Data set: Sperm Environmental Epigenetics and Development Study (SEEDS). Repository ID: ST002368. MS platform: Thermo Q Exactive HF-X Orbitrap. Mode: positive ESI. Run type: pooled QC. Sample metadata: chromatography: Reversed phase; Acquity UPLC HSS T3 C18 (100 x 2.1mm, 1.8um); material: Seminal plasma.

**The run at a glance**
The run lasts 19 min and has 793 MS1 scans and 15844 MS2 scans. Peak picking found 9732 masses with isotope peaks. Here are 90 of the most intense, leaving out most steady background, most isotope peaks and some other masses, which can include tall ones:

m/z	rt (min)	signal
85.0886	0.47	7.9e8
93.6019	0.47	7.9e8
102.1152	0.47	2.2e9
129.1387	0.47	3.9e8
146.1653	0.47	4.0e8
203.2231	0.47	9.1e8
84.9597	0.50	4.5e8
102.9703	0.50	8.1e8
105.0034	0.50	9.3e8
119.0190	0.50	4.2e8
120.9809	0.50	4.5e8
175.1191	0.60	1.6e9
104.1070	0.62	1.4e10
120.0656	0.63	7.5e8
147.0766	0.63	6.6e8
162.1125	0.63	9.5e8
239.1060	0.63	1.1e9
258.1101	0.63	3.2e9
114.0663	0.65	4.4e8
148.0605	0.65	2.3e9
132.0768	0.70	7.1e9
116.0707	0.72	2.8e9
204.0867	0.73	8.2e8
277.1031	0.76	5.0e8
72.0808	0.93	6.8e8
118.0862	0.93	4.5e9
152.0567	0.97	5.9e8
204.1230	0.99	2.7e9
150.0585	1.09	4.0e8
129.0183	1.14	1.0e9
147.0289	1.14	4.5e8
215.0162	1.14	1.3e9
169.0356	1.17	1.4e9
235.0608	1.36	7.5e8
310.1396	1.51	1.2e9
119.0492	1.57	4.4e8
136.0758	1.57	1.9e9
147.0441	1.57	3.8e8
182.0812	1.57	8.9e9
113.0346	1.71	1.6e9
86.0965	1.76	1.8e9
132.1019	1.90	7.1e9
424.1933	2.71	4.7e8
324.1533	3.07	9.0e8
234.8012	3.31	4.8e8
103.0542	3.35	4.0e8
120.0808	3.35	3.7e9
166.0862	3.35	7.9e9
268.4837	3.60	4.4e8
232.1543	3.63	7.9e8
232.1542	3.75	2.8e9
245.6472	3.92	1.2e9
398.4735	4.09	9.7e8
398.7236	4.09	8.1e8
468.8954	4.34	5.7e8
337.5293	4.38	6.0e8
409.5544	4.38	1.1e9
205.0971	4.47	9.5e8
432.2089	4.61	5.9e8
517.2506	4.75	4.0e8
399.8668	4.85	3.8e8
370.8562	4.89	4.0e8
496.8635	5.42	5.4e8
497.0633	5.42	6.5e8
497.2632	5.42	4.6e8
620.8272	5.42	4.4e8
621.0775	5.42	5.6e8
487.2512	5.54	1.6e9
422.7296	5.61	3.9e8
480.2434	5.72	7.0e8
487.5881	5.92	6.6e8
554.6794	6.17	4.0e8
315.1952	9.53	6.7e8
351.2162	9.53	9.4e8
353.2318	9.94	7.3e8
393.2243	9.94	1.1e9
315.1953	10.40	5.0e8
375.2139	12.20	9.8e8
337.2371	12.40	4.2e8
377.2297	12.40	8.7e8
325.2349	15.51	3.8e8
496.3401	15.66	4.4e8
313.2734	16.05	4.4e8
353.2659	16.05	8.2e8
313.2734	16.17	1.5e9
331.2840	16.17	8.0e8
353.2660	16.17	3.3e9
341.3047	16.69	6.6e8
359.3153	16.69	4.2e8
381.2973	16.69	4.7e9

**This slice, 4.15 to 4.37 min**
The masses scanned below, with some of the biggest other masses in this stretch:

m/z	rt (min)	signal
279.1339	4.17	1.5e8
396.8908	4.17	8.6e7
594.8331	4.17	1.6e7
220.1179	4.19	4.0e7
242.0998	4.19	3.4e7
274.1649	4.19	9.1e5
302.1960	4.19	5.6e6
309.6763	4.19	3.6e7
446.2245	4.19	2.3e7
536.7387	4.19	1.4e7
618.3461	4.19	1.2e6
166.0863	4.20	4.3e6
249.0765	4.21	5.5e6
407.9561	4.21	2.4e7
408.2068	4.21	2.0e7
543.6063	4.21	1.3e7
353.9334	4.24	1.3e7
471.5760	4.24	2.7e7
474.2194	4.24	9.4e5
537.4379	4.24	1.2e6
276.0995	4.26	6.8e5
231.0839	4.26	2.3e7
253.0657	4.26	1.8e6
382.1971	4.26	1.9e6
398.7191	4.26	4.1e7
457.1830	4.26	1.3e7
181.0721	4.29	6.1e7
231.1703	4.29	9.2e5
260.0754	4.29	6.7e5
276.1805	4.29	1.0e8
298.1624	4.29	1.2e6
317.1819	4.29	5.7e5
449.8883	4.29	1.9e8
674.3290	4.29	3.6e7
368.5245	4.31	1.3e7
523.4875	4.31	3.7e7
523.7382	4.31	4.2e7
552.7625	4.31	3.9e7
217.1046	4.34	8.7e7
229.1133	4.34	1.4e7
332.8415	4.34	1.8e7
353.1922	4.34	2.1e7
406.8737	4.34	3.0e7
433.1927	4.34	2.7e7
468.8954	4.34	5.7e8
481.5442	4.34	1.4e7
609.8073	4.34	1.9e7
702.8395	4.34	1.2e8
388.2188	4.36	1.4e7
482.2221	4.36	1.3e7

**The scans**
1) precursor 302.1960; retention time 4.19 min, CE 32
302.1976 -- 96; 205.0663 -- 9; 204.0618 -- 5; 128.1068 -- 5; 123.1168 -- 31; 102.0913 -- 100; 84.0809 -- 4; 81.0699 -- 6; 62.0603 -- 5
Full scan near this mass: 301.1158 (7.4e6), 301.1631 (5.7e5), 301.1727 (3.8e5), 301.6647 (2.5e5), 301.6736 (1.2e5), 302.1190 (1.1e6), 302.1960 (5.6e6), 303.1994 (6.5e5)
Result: Tentatively CC1(C)CC(OC(=O)CCC(=O)O)CC(C)(C)N1CCO (C15H27NO5, [M+H]+).
Peaks: 62.0603 C2H8NO+; 81.0699 C6H9+; 84.0809 C5H10N+; 102.0913 C5H12NO+; 123.1168 C9H15+; 128.1068 C7H14NO+; 302.1976 C15H28NO5+ precursor
Structure candidates for C15H27NO5 [M+H]+, most likely first: 0.63 CC1(C)CC(OC(=O)CCC(=O)O)CC(C)(C)N1CCO; 0.05 CC1(C)CC(O)CC(C)(C)N1CCOC(=O)CCC(=O)O; 0.04 CCON1C(C)(C)CC(OC(=O)CCC(=O)O)CC1(C)C; 0.03 CC(O)N1C(C)(C)CC(OC(=O)CCC(=O)O)CC1(C)C; 0.25 none of these

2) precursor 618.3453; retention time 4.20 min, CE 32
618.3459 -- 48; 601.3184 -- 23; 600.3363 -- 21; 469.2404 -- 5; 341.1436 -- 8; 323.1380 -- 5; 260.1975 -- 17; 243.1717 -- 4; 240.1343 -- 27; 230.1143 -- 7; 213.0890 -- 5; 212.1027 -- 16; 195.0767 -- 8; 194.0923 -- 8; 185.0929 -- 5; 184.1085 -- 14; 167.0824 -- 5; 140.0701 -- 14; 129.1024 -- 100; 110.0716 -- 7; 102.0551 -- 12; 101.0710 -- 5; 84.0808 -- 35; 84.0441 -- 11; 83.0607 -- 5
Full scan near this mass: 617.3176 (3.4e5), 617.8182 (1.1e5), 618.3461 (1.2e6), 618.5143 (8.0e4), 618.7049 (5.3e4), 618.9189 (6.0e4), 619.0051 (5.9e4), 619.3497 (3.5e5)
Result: Best ion formula, uncertain: C26H48N7O10+.
Peaks: 83.0607 C4H7N2+; 84.0441 C4H6NO+; 84.0808 C5H10N+; 101.0710 C4H9N2O+; 102.0551 C4H8NO2+; 110.0716 C5H8N3+; 129.1024 C6H13N2O+; 140.0701 C7H10NO2+; 167.0824 C8H11N2O2+; 184.1085 C8H14N3O2+; 185.0929 C8H13N2O3+; 194.0923 C9H12N3O2+; 195.0767 C9H11N2O3+; 212.1027 C9H14N3O3+; 213.0890 C10H9N6+; 240.1343 C11H18N3O3+; 260.1975 C12H26N3O3+; 341.1436 C13H25O10+; 469.2404 C20H33N6O7+; 600.3363 C26H46N7O9+; 601.3184 C26H45N6O10+; 618.3459 C26H48N7O10+ precursor

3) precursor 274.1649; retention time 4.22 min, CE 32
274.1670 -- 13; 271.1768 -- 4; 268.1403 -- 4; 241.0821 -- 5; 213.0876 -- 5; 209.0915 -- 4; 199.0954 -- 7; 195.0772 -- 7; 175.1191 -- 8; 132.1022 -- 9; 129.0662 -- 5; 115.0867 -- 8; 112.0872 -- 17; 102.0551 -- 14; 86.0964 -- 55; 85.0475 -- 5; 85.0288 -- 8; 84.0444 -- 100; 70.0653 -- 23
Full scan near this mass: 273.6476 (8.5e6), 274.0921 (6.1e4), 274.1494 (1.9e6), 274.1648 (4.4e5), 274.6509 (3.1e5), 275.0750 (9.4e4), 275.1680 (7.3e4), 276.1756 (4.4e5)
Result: Probably CAR 6:1;O, C13H23NO5, as [M+H]+. A better scan would help confirm this. The spectrum may be mixed.
Peaks: 70.0653 C4H8N+; 84.0444 C4H6NO+; 85.0288 C4H5O2+; 86.0964 C5H12N+; 102.0551 C4H8NO2+; 132.1022 C6H14NO2+; 274.1670 C13H24NO5+ precursor

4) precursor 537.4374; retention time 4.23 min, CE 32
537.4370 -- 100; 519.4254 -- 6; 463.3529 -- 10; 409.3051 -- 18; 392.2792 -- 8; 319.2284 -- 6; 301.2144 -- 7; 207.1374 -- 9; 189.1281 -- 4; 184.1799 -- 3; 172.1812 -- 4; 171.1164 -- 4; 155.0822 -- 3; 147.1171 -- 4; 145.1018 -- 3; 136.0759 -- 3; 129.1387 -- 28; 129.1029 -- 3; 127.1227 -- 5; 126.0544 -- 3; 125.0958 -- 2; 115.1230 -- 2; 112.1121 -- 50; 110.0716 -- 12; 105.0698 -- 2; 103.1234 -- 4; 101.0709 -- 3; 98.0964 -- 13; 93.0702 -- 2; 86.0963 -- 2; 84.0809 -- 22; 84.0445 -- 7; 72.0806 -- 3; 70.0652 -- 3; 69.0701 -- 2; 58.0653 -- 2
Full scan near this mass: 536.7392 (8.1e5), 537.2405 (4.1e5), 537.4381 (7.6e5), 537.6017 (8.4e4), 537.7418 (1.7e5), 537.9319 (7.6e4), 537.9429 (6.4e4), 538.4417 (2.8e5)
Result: By mass alone: 172.1812 C9H22N3+, 171.1164 C13H15+, 155.0822 C7H11N2O2+, 147.1171 C11H15+, 145.1018 C11H13+, 136.0759 C8H10NO+, 129.1387 C7H17N2+, 129.1029 C6H13N2O+, 127.1227 C7H15N2+, 112.1121 C7H14N+, 110.0716 C5H8N3+, 103.1234 C5H15N2+, 101.0709 C4H9N2O+, 98.0964 C6H12N+, 84.0809 C5H10N+, 84.0445 C4H6NO+, 72.0806 C4H10N+, 70.0652 C4H8N+. Commonly read as 110.0716 (histidine immonium), 84.0809 (lysine or pipecolate immonium), though other structures fit. Ranked ion formulas (unconfirmed): C30H57N4O4+, score 0.44. The spectrum may be mixed.

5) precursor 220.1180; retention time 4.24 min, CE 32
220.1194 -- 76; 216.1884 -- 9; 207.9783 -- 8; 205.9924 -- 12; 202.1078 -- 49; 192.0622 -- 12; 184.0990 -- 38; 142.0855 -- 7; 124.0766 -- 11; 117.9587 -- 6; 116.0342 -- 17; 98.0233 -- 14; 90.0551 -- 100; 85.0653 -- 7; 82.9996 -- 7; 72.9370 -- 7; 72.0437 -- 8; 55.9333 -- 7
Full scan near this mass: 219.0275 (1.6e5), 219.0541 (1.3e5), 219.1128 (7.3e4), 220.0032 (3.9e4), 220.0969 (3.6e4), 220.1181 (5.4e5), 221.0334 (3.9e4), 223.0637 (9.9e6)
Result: Likely pantothenic acid, CC(C)(CO)C(O)C(=O)NCCC(=O)O (C9H17NO5, [M+H]+).
Peaks: 72.0437 C3H6NO+; 85.0653 C5H9O+; 90.0551 C3H8NO2+; 98.0233 C4H4NO2+; 116.0342 C4H6NO3+ (*C(=O)NCCC(=O)O); 124.0766 C7H10NO+; 142.0855 C7H12NO2+; 202.1078 C9H16NO4+; 220.1194 C9H18NO5+ precursor
Structure candidates for C9H17NO5 [M+H]+, most likely first: 0.82 pantothenic acid, CC(C)(CO)C(O)C(=O)NCCC(=O)O; 0.18 none of these

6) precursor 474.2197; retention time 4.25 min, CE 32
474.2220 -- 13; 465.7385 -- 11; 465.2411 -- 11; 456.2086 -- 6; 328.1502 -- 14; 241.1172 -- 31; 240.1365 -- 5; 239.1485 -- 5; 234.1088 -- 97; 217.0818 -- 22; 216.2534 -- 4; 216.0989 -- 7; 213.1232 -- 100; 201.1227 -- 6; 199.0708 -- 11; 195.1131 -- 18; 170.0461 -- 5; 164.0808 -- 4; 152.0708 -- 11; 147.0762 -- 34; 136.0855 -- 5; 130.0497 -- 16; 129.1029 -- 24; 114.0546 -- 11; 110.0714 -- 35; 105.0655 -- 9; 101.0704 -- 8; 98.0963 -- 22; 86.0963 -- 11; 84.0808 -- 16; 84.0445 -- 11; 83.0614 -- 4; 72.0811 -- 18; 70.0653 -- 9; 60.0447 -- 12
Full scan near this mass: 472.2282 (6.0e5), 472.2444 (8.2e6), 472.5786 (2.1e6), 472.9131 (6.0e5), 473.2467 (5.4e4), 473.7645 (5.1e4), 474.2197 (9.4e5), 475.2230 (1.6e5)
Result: Best ion formula, uncertain: C19H32N5O9+. Another ion of the same compound would help confirm this.
Peaks: 60.0447 C2H6NO+; 70.0653 C4H8N+; 72.0811 C4H10N+; 83.0614 C4H7N2+; 84.0445 C4H6NO+; 84.0808 C5H10N+; 86.0963 C5H12N+; 98.0963 C6H12N+; 101.0704 C4H9N2O+; 105.0655 C3H9N2O2+; 110.0714 C5H8N3+; 114.0546 C5H8NO2+; 129.1029 C6H13N2O+; 130.0497 C5H8NO3+; 147.0762 C5H11N2O3+; 152.0708 C8H10NO2+; 195.1131 C10H15N2O2+; 199.0708 C8H11N2O4+; 201.1227 C9H17N2O3+; 213.1232 C10H17N2O3+; 216.0989 C8H14N3O4+; 217.0818 C8H13N2O5+; 234.1088 C8H16N3O5+; 239.1485 C10H23O6+; 241.1172 C9H15N5O3+•; 328.1502 C14H22N3O6+; 456.2086 C19H30N5O8+; 474.2220 C19H32N5O9+ precursor

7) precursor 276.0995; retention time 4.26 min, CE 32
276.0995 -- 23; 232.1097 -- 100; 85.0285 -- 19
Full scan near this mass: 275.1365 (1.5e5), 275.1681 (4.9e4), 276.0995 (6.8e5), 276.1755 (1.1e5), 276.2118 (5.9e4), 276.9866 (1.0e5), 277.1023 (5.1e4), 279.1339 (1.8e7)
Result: Losses from the precursor: CO2 to 232.1097. Ranked ion formulas (unconfirmed): C11H19NO5P+, score 0.89. Top candidate: [M+H]+ of C11H18NO5P. Assuming C11H19NO5P+: peaks explained: 232.1097 C10H19NO3P+, 85.0285 C4H5O2+.

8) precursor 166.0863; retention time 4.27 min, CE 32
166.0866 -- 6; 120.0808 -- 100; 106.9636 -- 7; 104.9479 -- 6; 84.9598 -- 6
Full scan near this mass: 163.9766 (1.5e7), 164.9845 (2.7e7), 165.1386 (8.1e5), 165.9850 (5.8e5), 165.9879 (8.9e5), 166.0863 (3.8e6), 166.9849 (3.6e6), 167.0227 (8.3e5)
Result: Likely formula C9H11NO2 ([M+H]+, ion C9H12NO2+). A better scan would help confirm this.
Peaks: 120.0808 C8H10N+; 166.0866 C9H12NO2+ precursor

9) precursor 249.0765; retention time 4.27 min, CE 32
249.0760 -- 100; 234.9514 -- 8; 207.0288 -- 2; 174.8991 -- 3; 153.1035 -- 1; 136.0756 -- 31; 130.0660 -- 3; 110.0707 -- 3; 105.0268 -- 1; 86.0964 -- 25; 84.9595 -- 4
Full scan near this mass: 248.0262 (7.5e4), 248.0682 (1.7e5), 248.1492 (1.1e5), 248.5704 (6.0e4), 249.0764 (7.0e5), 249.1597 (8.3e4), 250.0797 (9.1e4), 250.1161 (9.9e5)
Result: By mass alone: 86.0964 C5H12N+. Commonly read as 86.0964 (leucine or isoleucine immonium), though other structures fit.

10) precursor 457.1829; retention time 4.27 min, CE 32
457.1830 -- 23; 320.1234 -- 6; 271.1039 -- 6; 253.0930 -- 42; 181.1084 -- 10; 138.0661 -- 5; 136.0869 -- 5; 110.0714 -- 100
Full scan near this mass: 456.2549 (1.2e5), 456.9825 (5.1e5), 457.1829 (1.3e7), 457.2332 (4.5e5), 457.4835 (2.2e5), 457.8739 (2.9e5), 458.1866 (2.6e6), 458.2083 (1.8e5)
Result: Likely NC(Cc1cnc[nH]1)C(=O)NC(CC(=O)O)C(=O)NC(Cc1c[nH]c2ccccc12)C(=O)O or a close isomer (C21H24N6O6, [M+H]+). Class: Polypeptides.
Peaks: 110.0714 C5H8N3+; 136.0869 C7H10N3+; 138.0661 C6H8N3O+; 181.1084 C8H13N4O+; 253.0930 C10H13N4O4+; 271.1039 C10H15N4O5+; 320.1234 C15H18N3O5+; 457.1830 C21H25N6O6+ precursor

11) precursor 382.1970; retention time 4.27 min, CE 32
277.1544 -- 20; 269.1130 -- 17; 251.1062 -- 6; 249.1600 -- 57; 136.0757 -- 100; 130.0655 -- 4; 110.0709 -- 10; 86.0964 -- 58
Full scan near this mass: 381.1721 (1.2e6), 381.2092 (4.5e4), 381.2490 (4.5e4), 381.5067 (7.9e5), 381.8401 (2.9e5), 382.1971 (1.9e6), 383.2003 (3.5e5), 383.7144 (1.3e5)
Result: Likely formula C18H27N3O6 ([M+H]+, ion C18H28N3O6+). Class: Polypeptides.
Peaks: 86.0964 C5H12N+; 110.0709 C5H8N3+; 130.0655 C9H8N+; 136.0757 C8H10NO+; 249.1600 C14H21N2O2+; 251.1062 C17H15O2+; 269.1130 C12H17N2O5+; 277.1544 C15H21N2O3+

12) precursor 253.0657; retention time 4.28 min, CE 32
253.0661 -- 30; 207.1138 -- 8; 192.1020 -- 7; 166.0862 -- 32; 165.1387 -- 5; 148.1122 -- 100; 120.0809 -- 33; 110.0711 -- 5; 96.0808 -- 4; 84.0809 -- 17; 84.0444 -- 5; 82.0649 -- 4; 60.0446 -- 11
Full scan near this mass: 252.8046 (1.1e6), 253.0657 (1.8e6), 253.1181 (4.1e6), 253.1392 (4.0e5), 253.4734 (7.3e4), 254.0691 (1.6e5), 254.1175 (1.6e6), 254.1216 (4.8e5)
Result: By mass alone: 120.0809 C8H10N+, 84.0809 C5H10N+, 60.0446 C2H6NO+. Commonly read as 120.0809 (phenylalanine immonium), 84.0809 (lysine or pipecolate immonium), though other structures fit. The spectrum may be mixed.

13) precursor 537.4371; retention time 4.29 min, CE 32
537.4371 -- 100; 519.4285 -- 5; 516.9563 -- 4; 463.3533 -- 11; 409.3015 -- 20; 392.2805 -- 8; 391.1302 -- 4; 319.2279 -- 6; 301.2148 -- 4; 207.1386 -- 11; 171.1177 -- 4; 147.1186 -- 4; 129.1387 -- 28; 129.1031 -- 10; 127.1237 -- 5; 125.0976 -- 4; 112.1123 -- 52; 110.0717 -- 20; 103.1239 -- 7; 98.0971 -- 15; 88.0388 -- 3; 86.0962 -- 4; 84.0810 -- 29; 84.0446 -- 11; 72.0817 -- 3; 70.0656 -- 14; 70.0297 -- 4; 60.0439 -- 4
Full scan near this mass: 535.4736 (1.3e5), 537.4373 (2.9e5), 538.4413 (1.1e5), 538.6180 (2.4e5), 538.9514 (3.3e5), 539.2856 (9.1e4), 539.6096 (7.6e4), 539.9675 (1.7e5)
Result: By mass alone: 129.1387 C7H17N2+, 112.1123 C7H14N+, 110.0717 C5H8N3+, 98.0971 C6H12N+, 88.0388 C3H6NO2+, 86.0962 C5H12N+, 84.0810 C5H10N+, 84.0446 C4H6NO+, 70.0656 C4H8N+, 60.0439 C2H6NO+. Commonly read as 110.0717 (histidine immonium), 84.0810 (lysine or pipecolate immonium), 84.0446 (glutamate or glutamine fragment), though other structures fit. Ranked ion formulas (unconfirmed): C30H57N4O4+, score 0.30.

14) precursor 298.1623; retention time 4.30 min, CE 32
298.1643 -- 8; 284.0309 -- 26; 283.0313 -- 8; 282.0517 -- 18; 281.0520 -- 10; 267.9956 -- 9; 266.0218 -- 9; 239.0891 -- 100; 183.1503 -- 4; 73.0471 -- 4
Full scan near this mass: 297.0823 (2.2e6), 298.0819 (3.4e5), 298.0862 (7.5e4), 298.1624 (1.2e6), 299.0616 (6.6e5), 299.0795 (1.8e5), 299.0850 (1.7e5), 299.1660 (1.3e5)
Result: Best ion formula, uncertain: C13H25NNaO5+.
Peaks: 239.0891 C10H16NaO5+; 298.1643 C13H25NNaO5+ precursor

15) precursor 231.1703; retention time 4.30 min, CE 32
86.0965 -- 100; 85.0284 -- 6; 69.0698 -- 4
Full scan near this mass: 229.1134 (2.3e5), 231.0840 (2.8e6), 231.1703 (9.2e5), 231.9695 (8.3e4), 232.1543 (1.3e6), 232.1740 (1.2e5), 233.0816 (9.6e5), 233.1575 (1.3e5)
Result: Best ion formula, uncertain: C11H23N2O3+. Class: Carboxylic acids and derivatives. A better scan would help confirm this. The spectrum may be mixed.
Peaks: 69.0698 C5H9+; 85.0284 C4H5O2+; 86.0965 C5H12N+

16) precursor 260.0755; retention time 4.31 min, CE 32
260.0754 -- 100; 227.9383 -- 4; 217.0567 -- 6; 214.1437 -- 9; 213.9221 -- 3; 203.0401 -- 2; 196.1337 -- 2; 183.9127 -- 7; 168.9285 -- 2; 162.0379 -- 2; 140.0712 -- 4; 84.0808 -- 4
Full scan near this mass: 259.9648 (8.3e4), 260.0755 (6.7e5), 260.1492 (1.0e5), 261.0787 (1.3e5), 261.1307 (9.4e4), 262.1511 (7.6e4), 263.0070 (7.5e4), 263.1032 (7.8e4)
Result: Composition C9H11N5NaO3+; not identified further. Another ion of the same compound would help confirm this.

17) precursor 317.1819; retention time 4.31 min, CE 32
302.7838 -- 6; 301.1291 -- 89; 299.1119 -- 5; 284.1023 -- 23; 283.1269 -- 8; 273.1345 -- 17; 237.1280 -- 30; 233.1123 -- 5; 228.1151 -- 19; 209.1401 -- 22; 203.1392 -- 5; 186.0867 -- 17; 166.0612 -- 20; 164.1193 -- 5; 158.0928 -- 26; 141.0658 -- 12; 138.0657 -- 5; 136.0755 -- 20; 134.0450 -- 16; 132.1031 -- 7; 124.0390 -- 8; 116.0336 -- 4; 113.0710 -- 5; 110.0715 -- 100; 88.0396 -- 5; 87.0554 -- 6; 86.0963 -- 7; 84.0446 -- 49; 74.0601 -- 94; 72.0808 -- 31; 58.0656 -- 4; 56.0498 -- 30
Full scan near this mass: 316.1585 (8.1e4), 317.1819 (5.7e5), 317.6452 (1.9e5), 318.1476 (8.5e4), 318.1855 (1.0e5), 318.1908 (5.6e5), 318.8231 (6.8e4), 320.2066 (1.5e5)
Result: Likely formula C13H24N4O5 ([M+H]+, ion C13H25N4O5+). Class: Polypeptides. A better scan would help confirm this.
Peaks: 56.0498 C3H6N+; 58.0656 C3H8N+; 72.0808 C4H10N+; 74.0601 C3H8NO+; 84.0446 C4H6NO+; 86.0963 C5H12N+; 87.0554 C3H7N2O+; 88.0396 C3H6NO2+; 110.0715 C5H8N3+; 113.0710 C5H9N2O+; 116.0336 C4H6NO3+; 124.0390 C6H6NO2+; 134.0450 C4H8NO4+; 136.0755 C8H10NO+; 138.0657 C6H8N3O+; 141.0658 C6H9N2O2+; 158.0928 C6H12N3O2+; 166.0612 C7H8N3O2+; 186.0867 C7H12N3O3+; 203.1392 C9H19N2O3+; 209.1401 C10H17N4O+
Structure candidates for C13H24N4O5 [M+H]+, most likely first: 0.17 Asn-Ala-Leu, CC(C)CC(NC(=O)C(C)NC(=O)C(N)CC(N)=O)C(=O)O; 0.10 Asn-Ala-Ile, CCC(C)C(NC(=O)C(C)NC(=O)C(N)CC(N)=O)C(=O)O; 0.73 none of these

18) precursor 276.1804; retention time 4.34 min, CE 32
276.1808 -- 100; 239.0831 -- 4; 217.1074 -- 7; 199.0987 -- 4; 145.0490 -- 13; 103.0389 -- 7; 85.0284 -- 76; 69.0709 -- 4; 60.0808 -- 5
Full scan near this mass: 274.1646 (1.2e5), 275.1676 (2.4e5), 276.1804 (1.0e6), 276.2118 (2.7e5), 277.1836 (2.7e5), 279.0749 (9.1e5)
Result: [M+H]+ of CAR 6:0;O, C13H25NO5 (rule-based lipid annotation). Only the carbons, unsaturation and extra oxygens of the chain are known.
Peaks: 60.0808 C3H10N+; 69.0709 C5H9+; 85.0284 C4H5O2+; 103.0389 C4H7O3+; 145.0490 C6H9O4+; 217.1074 C10H17O5+; 276.1808 C13H26NO5+ precursor

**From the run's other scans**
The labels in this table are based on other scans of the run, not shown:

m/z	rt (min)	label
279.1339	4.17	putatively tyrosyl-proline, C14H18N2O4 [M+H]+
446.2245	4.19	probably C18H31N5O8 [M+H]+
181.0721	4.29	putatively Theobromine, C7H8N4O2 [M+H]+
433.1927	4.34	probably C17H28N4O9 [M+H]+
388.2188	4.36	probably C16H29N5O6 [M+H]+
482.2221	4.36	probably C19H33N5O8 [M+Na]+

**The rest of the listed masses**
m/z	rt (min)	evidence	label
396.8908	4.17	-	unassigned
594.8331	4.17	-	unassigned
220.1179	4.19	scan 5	likely pantothenic acid, C9H17NO5 [M+H]+
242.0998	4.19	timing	probably [M+Na]+ of the molecule that gives 220.1179 (likely pantothenic acid)
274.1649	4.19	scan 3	likely CAR 6:1;O, C13H23NO5 [M+H]+ (the spectrum may be mixed)
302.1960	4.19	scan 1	tentatively CC1(C)CC(OC(=O)CCC(=O)O)CC(C)(C)N1CCO, C15H27NO5 [M+H]+, usually a lab contaminant
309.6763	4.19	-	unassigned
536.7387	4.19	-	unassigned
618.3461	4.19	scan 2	tentatively C26H48N7O10+
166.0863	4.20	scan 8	probably C9H11NO2 [M+H]+
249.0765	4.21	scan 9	unassigned
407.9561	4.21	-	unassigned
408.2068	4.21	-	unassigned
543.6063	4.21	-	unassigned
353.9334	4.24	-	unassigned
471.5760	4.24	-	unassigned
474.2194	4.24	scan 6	tentatively C19H32N5O9+
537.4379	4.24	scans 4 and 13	unassigned
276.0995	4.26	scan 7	unassigned
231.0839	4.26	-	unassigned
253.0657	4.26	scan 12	unassigned
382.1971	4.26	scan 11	probably C18H27N3O6 [M+H]+
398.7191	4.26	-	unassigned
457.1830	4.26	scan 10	likely NC(Cc1cnc[nH]1)C(=O)NC(CC(=O)O)C(=O)NC(Cc1c[nH]c2ccccc12)C(=O)O or an isomer, C21H24N6O6 [M+H]+
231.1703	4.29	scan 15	tentatively C11H23N2O3+ (the spectrum may be mixed)
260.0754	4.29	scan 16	probably C9H11N5NaO3+
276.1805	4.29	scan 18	CAR 6:0;O, C13H25NO5 [M+H]+
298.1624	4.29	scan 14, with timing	probably [M+Na]+ of the molecule that gives 276.1805 (CAR 6:0;O)
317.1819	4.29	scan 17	probably C13H24N4O5 [M+H]+
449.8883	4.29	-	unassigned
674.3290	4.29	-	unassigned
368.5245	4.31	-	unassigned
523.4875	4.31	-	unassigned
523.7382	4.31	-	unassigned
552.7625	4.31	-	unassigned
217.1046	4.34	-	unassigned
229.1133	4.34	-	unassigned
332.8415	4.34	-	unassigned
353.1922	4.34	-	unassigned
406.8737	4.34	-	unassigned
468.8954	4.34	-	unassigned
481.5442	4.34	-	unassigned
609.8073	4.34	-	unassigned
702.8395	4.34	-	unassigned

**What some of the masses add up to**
- At 4.19 min, 2 masses probably come from one molecule, likely pantothenic acid (C9H17NO5): 220.1179 [M+H]+ and 242.0998 [M+Na]+.
- At 4.29 min, 2 masses probably come from one molecule, CAR 6:0;O (C13H25NO5): 276.1805 [M+H]+ and 298.1624 [M+Na]+.